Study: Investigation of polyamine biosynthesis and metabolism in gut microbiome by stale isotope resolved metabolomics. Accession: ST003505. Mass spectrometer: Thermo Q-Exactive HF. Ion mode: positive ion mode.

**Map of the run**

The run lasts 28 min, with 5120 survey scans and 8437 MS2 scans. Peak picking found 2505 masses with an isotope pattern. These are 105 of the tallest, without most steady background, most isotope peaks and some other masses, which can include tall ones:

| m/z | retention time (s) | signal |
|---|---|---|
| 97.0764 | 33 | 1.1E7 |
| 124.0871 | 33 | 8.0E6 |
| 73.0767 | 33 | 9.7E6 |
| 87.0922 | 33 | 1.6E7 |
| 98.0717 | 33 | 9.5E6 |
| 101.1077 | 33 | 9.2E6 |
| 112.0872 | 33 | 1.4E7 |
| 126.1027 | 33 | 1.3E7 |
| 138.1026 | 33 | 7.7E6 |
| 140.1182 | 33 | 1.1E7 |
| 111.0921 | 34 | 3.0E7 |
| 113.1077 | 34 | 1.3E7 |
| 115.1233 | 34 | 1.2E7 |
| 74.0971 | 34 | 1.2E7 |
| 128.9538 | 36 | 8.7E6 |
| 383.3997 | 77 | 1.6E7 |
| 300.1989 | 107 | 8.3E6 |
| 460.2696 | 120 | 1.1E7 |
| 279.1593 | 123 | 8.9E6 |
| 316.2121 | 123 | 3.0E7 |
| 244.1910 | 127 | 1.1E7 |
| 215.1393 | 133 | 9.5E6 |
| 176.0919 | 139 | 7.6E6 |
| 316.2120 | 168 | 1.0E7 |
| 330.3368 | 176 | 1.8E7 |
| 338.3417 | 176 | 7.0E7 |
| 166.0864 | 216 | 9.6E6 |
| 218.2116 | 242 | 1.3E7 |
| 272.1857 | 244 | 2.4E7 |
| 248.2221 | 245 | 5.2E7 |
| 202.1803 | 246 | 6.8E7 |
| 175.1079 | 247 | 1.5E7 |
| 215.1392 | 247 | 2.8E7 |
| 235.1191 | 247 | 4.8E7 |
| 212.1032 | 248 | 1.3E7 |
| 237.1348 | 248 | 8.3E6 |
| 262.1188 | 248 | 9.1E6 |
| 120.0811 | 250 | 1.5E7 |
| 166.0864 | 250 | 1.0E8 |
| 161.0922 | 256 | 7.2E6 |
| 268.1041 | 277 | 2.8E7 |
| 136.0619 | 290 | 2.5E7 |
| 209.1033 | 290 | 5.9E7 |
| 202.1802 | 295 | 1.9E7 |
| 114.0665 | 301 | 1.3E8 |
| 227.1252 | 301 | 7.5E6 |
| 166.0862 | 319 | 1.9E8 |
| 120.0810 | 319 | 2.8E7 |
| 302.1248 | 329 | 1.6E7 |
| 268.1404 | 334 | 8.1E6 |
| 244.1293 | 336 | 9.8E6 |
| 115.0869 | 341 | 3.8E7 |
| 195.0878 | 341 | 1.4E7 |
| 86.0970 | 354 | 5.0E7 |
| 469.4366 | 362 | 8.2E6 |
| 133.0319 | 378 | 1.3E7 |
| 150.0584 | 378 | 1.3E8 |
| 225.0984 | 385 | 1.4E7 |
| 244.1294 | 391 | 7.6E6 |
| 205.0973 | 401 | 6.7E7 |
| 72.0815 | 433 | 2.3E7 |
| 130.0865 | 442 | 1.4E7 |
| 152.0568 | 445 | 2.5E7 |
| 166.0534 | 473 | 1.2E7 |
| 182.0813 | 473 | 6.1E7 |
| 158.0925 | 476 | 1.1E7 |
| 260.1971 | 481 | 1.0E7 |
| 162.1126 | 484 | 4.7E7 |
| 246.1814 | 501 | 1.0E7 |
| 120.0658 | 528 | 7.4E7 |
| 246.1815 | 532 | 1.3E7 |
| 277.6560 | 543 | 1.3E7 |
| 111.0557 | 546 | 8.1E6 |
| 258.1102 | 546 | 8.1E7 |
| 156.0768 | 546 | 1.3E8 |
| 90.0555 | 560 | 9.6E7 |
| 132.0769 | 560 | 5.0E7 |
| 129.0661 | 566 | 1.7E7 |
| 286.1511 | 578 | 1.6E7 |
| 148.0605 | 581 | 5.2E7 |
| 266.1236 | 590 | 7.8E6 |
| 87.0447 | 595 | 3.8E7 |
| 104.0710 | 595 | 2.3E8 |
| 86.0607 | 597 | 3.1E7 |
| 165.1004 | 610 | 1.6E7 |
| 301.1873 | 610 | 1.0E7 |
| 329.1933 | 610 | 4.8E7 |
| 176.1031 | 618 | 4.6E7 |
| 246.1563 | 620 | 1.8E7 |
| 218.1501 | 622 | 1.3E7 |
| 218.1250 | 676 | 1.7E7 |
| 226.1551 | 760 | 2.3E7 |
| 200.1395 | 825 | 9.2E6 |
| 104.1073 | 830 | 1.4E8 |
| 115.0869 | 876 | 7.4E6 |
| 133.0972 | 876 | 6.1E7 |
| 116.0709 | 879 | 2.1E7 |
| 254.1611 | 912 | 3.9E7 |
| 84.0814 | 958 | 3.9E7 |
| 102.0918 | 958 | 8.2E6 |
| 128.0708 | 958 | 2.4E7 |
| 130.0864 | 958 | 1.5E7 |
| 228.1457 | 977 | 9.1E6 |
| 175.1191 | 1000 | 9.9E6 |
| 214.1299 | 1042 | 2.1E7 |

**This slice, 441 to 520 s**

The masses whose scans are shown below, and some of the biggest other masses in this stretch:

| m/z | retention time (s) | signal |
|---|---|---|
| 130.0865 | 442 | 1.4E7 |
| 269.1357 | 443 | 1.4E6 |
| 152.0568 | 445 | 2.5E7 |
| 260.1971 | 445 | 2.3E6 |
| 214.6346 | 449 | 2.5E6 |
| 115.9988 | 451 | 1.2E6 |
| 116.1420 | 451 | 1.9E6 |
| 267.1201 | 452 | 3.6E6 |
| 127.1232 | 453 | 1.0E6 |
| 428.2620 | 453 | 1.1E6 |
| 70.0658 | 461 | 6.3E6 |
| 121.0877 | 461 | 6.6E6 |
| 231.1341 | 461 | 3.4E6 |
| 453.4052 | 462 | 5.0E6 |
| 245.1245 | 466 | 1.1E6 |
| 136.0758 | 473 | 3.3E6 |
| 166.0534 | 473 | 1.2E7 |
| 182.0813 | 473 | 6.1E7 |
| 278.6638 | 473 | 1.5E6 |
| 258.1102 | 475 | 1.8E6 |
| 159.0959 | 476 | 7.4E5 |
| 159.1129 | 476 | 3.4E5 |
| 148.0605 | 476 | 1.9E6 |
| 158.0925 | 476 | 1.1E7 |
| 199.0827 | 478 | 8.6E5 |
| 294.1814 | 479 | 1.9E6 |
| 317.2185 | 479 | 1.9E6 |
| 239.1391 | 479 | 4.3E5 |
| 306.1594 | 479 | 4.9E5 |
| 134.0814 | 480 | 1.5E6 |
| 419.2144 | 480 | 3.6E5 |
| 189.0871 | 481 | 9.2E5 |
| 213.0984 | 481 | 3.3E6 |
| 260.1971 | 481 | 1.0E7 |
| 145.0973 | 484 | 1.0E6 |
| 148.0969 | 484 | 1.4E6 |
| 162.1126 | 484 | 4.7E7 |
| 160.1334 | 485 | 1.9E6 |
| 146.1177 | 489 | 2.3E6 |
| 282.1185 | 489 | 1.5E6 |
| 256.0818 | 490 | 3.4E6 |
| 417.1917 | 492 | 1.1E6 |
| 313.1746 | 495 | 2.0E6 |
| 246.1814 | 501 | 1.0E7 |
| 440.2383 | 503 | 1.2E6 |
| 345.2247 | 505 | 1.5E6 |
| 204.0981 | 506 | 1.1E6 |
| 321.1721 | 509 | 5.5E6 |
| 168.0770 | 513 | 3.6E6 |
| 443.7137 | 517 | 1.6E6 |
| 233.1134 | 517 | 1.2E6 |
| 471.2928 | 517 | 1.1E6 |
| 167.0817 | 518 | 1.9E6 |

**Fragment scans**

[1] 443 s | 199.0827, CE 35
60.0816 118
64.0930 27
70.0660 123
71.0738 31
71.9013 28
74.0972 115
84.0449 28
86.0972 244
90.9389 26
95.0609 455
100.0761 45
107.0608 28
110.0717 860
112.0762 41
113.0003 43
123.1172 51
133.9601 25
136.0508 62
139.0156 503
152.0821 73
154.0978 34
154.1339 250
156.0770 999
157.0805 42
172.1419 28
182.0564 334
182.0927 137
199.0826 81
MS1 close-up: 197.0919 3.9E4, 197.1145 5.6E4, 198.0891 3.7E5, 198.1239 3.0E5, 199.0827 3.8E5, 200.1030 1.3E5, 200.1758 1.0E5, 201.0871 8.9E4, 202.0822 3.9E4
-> [M+H]+ of C7H10N4O3, probably 2-(carbamoylamino)-3-(1H-imidazol-5-yl)propanoic acid, NC(=O)NC(Cc1cnc[nH]1)C(=O)O. Likely class: Carboxylic acids and derivatives.
Peak formulas, by exact mass: 70.0660 C4H8N+ | 95.0609 C5H7N2+ | 100.0761 C5H10NO+ | 110.0717 C5H8N3+ histidine immonium | 136.0508 C6H6N3O+ | 156.0770 C6H10N3O2+ | 182.0564 C7H8N3O3+ | 199.0826 C7H11N4O3+ precursor
Possible structures for C7H10N4O3 [M+H]+ (probability): 2-(carbamoylamino)-3-(1H-imidazol-5-yl)propanoic acid, NC(=O)NC(Cc1cnc[nH]1)C(=O)O: 0.71 | none of these: 0.29

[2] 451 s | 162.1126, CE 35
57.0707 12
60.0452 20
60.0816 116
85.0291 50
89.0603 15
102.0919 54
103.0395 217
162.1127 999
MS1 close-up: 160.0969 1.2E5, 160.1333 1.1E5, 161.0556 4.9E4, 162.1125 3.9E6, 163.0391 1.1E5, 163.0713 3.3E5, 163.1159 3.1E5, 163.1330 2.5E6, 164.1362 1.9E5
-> Ion formula C7H16NO3+; adduct and structure open.
Peak formulas, by exact mass: 57.0707 C4H9+ | 60.0452 C2H6NO+ | 60.0816 C3H10N+ | 85.0291 C4H5O2+ | 89.0603 C4H9O2+ | 102.0919 C5H12NO+ | 103.0395 C4H7O3+ | 162.1127 C7H16NO3+ precursor

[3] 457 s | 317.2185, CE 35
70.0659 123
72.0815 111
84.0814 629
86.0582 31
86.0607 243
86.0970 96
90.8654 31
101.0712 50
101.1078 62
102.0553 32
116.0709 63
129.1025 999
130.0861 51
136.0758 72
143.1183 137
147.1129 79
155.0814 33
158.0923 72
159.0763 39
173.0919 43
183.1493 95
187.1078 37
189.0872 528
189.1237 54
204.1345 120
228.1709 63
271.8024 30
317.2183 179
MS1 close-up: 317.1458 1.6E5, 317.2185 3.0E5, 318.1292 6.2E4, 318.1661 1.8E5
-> Ion C14H29N4O4+, likely [M+H]+ of C14H28N4O4; structure open.
Peak formulas, by exact mass: 70.0659 C4H8N+ | 72.0815 C4H10N+ | 84.0814 C5H10N+ | 86.0607 C4H8NO+ | 86.0970 C5H12N+ | 101.0712 C4H9N2O+ | 101.1078 C5H13N2+ | 116.0709 C5H10NO2+ | 129.1025 C6H13N2O+ | 130.0861 C6H12NO2+ | 136.0758 C8H10NO+ | 143.1183 C7H15N2O+ | 147.1129 C6H15N2O2+ | 158.0923 C6H12N3O2+ | 173.0919 C7H13N2O3+ | 183.1493 C10H19N2O+ | 189.0872 C7H13N2O4+ | 189.1237 C8H17N2O3+ | 204.1345 C8H18N3O3+ | 228.1709 C11H22N3O2+ | 317.2183 C14H29N4O4+ precursor

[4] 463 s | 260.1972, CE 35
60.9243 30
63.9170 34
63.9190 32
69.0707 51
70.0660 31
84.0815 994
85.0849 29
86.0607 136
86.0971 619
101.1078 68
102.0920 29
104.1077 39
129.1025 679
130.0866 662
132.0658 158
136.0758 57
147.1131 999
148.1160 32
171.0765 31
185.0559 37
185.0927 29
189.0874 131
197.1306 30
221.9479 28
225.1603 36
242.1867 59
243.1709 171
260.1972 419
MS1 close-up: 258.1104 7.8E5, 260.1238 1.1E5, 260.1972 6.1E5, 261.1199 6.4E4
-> [M+H]+ of C12H25N3O3; a weak lead is H-Lys-Leu-OH, CC(C)CC(NC(=O)C(N)CCCCN)C(=O)O or something close to it. Likely class: Carboxylic acids and derivatives.
Peak formulas, by exact mass: 69.0707 C5H9+ | 84.0815 C5H10N+ | 86.0607 C4H8NO+ | 86.0971 C5H12N+ | 101.1078 C5H13N2+ | 129.1025 C6H13N2O+ | 130.0866 C6H12NO2+ | 132.0658 C5H10NO3+ | 136.0758 C8H10NO+ | 147.1131 C6H15N2O2+ | 242.1867 C12H24N3O2+ | 243.1709 C12H23N2O3+ | 260.1972 C12H26N3O3+ precursor

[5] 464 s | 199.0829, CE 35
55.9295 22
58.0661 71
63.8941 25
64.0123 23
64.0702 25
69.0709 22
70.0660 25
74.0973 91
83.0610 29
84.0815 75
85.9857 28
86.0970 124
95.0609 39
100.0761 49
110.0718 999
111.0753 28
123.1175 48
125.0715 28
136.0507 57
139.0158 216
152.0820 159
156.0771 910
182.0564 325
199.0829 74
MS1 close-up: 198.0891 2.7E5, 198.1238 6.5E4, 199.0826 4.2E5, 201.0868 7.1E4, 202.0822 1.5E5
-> [M+H]+ of C7H10N4O3, probably 2-(carbamoylamino)-3-(1H-imidazol-5-yl)propanoic acid, NC(=O)NC(Cc1cnc[nH]1)C(=O)O. Likely class: Carboxylic acids and derivatives.
Peak formulas, by exact mass: 58.0661 C3H8N+ | 84.0815 C5H10N+ | 100.0761 C5H10NO+ | 110.0718 C5H8N3+ histidine immonium | 136.0507 C6H6N3O+ | 156.0771 C6H10N3O2+ | 182.0564 C7H8N3O3+ | 199.0829 C7H11N4O3+ precursor
Possible structures for C7H10N4O3 [M+H]+ (probability): 2-(carbamoylamino)-3-(1H-imidazol-5-yl)propanoic acid, NC(=O)NC(Cc1cnc[nH]1)C(=O)O: 0.74 | none of these: 0.26

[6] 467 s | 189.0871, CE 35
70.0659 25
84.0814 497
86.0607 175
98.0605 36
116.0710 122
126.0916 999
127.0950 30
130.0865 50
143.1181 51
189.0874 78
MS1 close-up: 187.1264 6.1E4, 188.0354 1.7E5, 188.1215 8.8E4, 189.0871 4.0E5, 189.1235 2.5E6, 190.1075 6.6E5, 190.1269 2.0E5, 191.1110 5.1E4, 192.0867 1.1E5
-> Ion formula C7H13N2O4+; adduct and structure open. May be an in-source fragment. The spectrum may be mixed.

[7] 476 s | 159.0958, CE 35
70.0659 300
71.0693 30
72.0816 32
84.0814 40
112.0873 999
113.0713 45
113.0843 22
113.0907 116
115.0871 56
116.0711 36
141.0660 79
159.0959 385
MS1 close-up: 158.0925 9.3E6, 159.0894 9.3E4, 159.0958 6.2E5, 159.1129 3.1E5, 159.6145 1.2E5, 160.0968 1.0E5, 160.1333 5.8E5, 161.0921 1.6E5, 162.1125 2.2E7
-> Ion C6H12N3O2+, likely [M+H]+ of C6H11N3O2; structure open. Likely class: Carboxylic acids and derivatives. The selected precursor is its M+1 isotope peak.

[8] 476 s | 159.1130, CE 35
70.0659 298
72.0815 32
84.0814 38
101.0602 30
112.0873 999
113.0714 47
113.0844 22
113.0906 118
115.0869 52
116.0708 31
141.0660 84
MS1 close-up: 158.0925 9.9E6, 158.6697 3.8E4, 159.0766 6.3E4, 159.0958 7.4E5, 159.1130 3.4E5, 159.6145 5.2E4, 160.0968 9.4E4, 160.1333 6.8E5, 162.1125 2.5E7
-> Ion formula probably C7H15N2O2+. The call may need more than this one scan. The spectrum may be mixed.

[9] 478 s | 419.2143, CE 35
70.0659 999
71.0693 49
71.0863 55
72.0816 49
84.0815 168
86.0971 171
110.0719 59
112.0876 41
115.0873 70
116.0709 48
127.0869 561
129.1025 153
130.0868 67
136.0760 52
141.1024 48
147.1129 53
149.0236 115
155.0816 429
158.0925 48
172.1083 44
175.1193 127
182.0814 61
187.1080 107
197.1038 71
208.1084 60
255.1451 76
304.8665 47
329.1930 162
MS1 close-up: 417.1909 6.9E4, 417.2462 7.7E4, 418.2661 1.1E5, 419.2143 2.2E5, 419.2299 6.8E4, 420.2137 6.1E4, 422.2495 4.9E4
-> Ion formula probably C17H31N4O8+. The call may need more than this one scan.
Peak formulas, by exact mass: 70.0659 C4H8N+ | 71.0863 C5H11+ | 72.0816 C4H10N+ | 84.0815 C5H10N+ | 86.0971 C5H12N+ | 110.0719 C5H8N3+ | 112.0876 C5H10N3+ | 115.0873 C5H11N2O+ | 116.0709 C5H10NO2+ | 127.0869 C6H11N2O+ | 129.1025 C6H13N2O+ | 130.0868 C6H12NO2+ | 136.0760 C8H10NO+ | 141.1024 C7H13N2O+ | 147.1129 C6H15N2O2+ | 149.0236 C8H5O3+ | 155.0816 C7H11N2O2+ | 158.0925 C6H12N3O2+ | 172.1083 C7H14N3O2+ | 175.1193 C6H15N4O2+ | 182.0814 C9H12NO3+ | 187.1080 C8H15N2O3+ | 208.1084 C10H14N3O2+ | 255.1451 C10H23O7+

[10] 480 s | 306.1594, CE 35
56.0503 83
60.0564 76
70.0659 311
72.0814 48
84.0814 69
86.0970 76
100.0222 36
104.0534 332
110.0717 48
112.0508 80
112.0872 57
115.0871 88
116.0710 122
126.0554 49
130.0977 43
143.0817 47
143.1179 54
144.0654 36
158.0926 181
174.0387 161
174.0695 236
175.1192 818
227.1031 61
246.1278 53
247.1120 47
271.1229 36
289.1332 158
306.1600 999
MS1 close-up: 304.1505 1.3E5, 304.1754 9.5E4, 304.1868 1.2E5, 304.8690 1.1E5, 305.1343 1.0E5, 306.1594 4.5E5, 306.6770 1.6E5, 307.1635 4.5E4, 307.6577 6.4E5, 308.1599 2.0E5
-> Ion C11H24N5O3S+, likely [M+H]+ of C11H23N5O3S; structure open. Likely class: Carboxylic acids and derivatives.
Peak formulas, by exact mass: 56.0503 C3H6N+ | 70.0659 C4H8N+ | 72.0814 C4H10N+ | 84.0814 C5H10N+ | 86.0970 C5H12N+ | 100.0222 C4H6NS+ | 104.0534 C4H10NS+ | 110.0717 C5H8N3+ | 112.0508 C4H6N3O+ | 112.0872 C5H10N3+ | 115.0871 C5H11N2O+ | 116.0710 C5H10NO2+ | 126.0554 C6H8NO2+ | 130.0977 C5H12N3O+ | 143.0817 C6H11N2O2+ | 143.1179 C7H15N2O+ | 144.0654 C6H10NO3+ | 158.0926 C6H12N3O2+ | 174.0695 C6H12N3OS+ | 175.1192 C6H15N4O2+ | 246.1278 C10H20N3O2S+ | 247.1120 C10H19N2O3S+ | 271.1229 C11H19N4O2S+ | 289.1332 C11H21N4O3S+ | 306.1600 C11H24N5O3S+ precursor
Possible structures for C11H23N5O3S [M+H]+ (probability): Arginylmethionine, CSCCC(NC(=O)C(N)CCCNC(=N)N)C(=O)O: 0.23 | methionylarginine, CSCCC(N)C(=O)NC(CCCNC(=N)N)C(=O)O: 0.05 | none of these: 0.72

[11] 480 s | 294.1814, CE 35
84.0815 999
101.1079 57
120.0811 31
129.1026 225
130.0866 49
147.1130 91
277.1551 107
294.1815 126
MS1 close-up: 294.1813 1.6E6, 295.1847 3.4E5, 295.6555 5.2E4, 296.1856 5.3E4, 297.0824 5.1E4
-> [M+H]+ of C15H23N3O3; a weak lead is Lysylphenylalanine, NCCCCC(N)C(=O)NC(Cc1ccccc1)C(=O)O or something close to it. Likely class: Carboxylic acids and derivatives.
Peak formulas, by exact mass: 84.0815 C5H10N+ | 101.1079 C5H13N2+ | 129.1026 C6H13N2O+ | 130.0866 C6H12NO2+ | 147.1130 C6H15N2O2+ | 277.1551 C15H21N2O3+ | 294.1815 C15H24N3O3+ precursor

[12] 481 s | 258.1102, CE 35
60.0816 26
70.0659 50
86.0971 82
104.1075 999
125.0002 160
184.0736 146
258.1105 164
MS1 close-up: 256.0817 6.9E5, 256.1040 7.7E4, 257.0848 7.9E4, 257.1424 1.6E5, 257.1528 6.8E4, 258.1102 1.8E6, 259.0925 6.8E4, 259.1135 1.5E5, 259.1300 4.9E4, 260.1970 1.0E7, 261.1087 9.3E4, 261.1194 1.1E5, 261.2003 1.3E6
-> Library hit: Glycero-3-phosphocholine; C8H20NO6P; [M+H]+; C[N+](C)(C)CCOP(=O)([O-])OCC(O)CO. (Lipids and lipid-like molecules / Glycerophospholipids).
Peak formulas, by exact mass: 60.0816 C3H10N+ | 86.0971 C5H12N+ | 104.1075 C5H14NO+ | 125.0002 C2H6O4P+ | 184.0736 C5H15NO4P+ | 258.1105 C8H21NO6P+ precursor

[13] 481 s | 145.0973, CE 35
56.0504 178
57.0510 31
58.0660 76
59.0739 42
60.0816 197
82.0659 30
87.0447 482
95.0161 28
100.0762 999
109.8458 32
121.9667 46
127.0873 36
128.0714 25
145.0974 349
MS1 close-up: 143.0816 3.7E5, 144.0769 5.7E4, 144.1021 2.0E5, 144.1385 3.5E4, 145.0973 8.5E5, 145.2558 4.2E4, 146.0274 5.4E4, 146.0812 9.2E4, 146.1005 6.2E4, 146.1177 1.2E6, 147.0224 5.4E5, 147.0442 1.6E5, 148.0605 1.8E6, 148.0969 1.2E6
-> Ion formula C6H13N2O2+; adduct and structure open.
Peak formulas, by exact mass: 56.0504 C3H6N+ | 58.0660 C3H8N+ | 60.0816 C3H10N+ | 87.0447 C4H7O2+ | 100.0762 C5H10NO+ | 145.0974 C6H13N2O2+ precursor

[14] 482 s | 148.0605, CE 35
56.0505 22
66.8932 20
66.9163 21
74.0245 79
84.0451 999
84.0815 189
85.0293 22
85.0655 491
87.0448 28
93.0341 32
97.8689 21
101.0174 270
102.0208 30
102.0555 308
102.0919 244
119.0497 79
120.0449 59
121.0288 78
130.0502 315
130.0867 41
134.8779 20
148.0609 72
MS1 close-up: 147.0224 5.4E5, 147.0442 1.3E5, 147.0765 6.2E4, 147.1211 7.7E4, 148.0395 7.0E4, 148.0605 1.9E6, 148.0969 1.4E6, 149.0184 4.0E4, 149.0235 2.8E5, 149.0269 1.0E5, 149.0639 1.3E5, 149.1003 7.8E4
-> Ion C5H10NO4+, likely [M+H]+ of C5H9NO4; structure open. Likely class: Carboxylic acids and derivatives.
Peak formulas, by exact mass: 74.0245 C2H4NO2+ | 84.0451 C4H6NO+ | 102.0555 C4H8NO2+ | 130.0502 C5H8NO3+ | 148.0609 C5H10NO4+ precursor
Possible structures for C5H9NO4 [M+H]+ (probability): glutamic acid, NC(CCC(=O)O)C(=O)O: 0.34 | threo-beta-Methylaspartic acid, CC(C(=O)O)C(N)C(=O)O: 0.13 | 4-Hydroxyglutamate semialdehyde, NC(CC(O)C=O)C(=O)O: 0.10 | none of these: 0.43

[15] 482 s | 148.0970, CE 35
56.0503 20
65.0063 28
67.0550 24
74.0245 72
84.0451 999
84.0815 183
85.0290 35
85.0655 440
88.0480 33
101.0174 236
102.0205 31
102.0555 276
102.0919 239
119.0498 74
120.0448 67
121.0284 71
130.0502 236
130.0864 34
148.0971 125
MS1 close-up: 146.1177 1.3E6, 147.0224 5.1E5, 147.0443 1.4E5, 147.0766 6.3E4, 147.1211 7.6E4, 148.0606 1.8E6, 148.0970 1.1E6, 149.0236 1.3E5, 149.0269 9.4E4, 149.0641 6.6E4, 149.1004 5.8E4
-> Ion formula C6H14NO3+; adduct and structure open. Likely class: Carboxylic acids and derivatives.
Peak formulas, by exact mass: 74.0245 C2H4NO2+ | 84.0451 C4H6NO+ | 84.0815 C5H10N+ | 85.0655 C5H9O+ | 102.0555 C4H8NO2+ | 102.0919 C5H12NO+ | 148.0971 C6H14NO3+ precursor

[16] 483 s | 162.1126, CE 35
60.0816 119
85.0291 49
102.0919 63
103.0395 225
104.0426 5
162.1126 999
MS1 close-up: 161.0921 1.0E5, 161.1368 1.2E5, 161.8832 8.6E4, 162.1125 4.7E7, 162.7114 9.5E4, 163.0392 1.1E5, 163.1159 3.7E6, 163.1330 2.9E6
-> Ion formula C7H16NO3+; adduct and structure open.
Peak formulas, by exact mass: 60.0816 C3H10N+ | 85.0291 C4H5O2+ | 102.0919 C5H12NO+ | 103.0395 C4H7O3+ | 162.1126 C7H16NO3+ precursor

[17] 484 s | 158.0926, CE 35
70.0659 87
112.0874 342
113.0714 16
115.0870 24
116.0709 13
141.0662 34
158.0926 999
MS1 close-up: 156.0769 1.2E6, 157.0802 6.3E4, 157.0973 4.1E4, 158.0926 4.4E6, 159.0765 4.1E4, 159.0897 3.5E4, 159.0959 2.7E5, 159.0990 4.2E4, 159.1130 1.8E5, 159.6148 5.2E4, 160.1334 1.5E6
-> Ion formula C6H12N3O2+; adduct and structure open. Likely class: Carboxylic acids and derivatives.
Peak formulas, by exact mass: 70.0659 C4H8N+ | 112.0874 C5H10N3+ | 113.0714 C5H9N2O+ | 115.0870 C5H11N2O+ | 141.0662 C6H9N2O2+ | 158.0926 C6H12N3O2+ precursor

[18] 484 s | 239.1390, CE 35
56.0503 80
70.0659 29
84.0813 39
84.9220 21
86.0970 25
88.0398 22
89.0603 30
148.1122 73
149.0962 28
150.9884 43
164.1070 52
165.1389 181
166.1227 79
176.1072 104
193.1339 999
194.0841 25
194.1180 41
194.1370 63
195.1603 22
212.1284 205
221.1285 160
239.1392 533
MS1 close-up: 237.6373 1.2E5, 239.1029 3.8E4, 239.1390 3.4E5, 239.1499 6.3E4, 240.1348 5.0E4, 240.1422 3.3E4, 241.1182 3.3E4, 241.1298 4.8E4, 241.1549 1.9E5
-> Ion formula C12H19N2O3+; adduct and structure open. Likely class: Carboxylic acids and derivatives.
Peak formulas, by exact mass: 56.0503 C3H6N+ | 148.1122 C10H14N+ | 164.1070 C10H14NO+ | 165.1389 C10H17N2+ | 166.1227 C10H16NO+ | 176.1072 C11H14NO+ | 193.1339 C11H17N2O+ | 194.1180 C11H16NO2+ | 212.1284 C11H18NO3+ | 221.1285 C12H17N2O2+ | 239.1392 C12H19N2O3+ precursor
Possible structures for C12H18N2O3 [M+H]+ (probability): O=C(O)C1C2CNCC(C2)C2CCCC(=O)N21: 0.04 | 2-amino-6-(2-formyl-5-methylpyrrol-1-yl)hexanoic acid, Cc1ccc(C=O)n1CCCCC(N)C(=O)O (in silico): 0.04 | O=C(O)C1CC2(CN1)CC1(CCCC1)NC2=O: 0.03 | none of these: 0.89

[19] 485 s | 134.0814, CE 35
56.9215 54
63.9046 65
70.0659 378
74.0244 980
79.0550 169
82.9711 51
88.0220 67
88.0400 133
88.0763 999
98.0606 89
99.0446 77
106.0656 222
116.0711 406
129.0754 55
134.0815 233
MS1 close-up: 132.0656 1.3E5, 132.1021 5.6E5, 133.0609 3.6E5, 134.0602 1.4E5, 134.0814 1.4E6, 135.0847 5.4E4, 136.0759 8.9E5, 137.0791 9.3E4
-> Ion C5H12NO3+, likely [M+H]+ of C5H11NO3; structure open. Likely class: Carboxylic acids and derivatives.
Peak formulas, by exact mass: 70.0659 C4H8N+ | 74.0244 C2H4NO2+ | 88.0400 C3H6NO2+ | 88.0763 C4H10NO+ | 98.0606 C5H8NO+ | 99.0446 C5H7O2+ | 116.0711 C5H10NO2+ | 134.0815 C5H12NO3+ precursor
Possible structures for C5H11NO3 [M+H]+ (probability): 2-amino-4-hydroxypentanoic acid, CC(O)CC(N)C(=O)O: 0.13 | CCC(O)C(N)C(=O)O: 0.04 | 2-Amino-4-hydroxy-3-methylbutanoic acid, CC(CO)C(N)C(=O)O: 0.04 | NC(CCCO)C(=O)O: 0.04 | none of these: 0.75

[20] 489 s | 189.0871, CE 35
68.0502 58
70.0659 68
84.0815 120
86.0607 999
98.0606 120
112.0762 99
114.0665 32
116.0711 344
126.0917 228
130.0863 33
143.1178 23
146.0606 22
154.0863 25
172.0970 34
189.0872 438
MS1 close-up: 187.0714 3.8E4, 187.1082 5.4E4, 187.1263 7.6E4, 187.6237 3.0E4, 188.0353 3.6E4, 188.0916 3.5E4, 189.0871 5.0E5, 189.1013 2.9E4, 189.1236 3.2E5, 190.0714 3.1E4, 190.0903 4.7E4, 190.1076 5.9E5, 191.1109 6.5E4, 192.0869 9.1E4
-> Ion C7H13N2O4+, likely [M+H]+ of C7H12N2O4; structure open. Likely class: Carboxylic acids and derivatives.
Peak formulas, by exact mass: 68.0502 C4H6N+ | 70.0659 C4H8N+ | 84.0815 C5H10N+ | 86.0607 C4H8NO+ | 98.0606 C5H8NO+ | 112.0762 C6H10NO+ | 116.0711 C5H10NO2+ | 189.0872 C7H13N2O4+ precursor
Possible structures for C7H12N2O4 [M+H]+ (probability): O=C(O)CNC(=O)C1CC(O)CN1: 0.36 | none of these: 0.64

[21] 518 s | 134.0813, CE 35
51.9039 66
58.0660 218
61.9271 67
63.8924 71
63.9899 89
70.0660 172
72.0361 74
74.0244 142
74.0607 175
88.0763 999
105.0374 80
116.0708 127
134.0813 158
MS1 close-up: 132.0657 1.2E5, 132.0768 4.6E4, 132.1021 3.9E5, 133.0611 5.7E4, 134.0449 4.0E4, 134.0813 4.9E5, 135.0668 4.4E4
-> Ion C5H12NO3+, likely [M+H]+ of C5H11NO3; structure open. Likely class: Carboxylic acids and derivatives.
Peak formulas, by exact mass: 58.0660 C3H8N+ | 70.0660 C4H8N+ | 74.0244 C2H4NO2+ | 74.0607 C3H8NO+ | 88.0763 C4H10NO+ | 116.0708 C5H10NO2+ | 134.0813 C5H12NO3+ precursor

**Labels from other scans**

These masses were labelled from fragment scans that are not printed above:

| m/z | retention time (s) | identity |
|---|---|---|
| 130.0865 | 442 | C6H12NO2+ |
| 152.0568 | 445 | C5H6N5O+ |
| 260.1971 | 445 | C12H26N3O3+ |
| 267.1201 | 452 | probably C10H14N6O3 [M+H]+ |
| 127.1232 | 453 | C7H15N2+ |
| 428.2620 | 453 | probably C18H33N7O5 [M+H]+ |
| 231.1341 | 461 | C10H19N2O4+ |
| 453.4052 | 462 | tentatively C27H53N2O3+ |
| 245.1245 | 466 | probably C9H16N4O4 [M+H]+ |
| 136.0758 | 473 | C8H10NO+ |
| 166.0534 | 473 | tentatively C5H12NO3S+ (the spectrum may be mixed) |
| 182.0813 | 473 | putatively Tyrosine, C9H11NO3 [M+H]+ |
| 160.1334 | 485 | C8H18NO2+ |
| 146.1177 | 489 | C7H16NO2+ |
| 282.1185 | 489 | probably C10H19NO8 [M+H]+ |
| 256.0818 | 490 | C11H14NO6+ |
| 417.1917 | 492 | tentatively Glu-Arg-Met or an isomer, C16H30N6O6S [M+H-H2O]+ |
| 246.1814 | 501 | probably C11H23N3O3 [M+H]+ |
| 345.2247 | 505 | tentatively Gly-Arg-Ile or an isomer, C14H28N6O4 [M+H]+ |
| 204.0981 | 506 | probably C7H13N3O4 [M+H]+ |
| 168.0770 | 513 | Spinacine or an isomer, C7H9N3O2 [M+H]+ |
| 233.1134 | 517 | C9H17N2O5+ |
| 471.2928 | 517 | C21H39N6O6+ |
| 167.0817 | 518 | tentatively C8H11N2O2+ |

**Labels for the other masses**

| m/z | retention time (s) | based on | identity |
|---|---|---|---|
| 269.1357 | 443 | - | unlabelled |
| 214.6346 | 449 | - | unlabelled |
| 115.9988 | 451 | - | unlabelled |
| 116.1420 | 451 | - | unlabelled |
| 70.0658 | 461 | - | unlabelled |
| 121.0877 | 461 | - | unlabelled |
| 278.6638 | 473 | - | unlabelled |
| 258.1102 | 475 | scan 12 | putatively Glycero-3-phosphocholine, C8H20NO6P [M+H]+ |
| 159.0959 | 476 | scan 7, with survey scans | probably an isotope peak of 158.0925 |
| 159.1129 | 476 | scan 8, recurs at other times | tentatively C7H15N2O2+ (the spectrum may be mixed) (perhaps background, or a peak's tail) |
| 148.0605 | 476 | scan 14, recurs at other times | probably C5H9NO4 [M+H]+ (perhaps background, or a peak's tail) |
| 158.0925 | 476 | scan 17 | C6H12N3O2+ |
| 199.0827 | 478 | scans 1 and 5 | likely 2-(carbamoylamino)-3-(1H-imidazol-5-yl)propanoic acid, C7H10N4O3 [M+H]+ |
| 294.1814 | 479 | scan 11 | tentatively Lysylphenylalanine or an isomer, C15H23N3O3 [M+H]+ |
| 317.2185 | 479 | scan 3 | probably C14H28N4O4 [M+H]+ |
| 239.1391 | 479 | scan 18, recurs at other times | C12H19N2O3+ (perhaps background, or a peak's tail) |
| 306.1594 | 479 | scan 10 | probably C11H23N5O3S [M+H]+ |
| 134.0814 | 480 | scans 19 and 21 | probably C5H11NO3 [M+H]+ |
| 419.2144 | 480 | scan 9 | tentatively C17H31N4O8+ |
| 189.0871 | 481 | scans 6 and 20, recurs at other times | probably C7H12N2O4 [M+H]+ (perhaps background, or a peak's tail) |
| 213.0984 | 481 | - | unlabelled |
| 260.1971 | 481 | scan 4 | tentatively H-Lys-Leu-OH or an isomer, C12H25N3O3 [M+H]+ |
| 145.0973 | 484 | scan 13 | C6H13N2O2+ |
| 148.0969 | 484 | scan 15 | C6H14NO3+ |
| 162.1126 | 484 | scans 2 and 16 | C7H16NO3+ |
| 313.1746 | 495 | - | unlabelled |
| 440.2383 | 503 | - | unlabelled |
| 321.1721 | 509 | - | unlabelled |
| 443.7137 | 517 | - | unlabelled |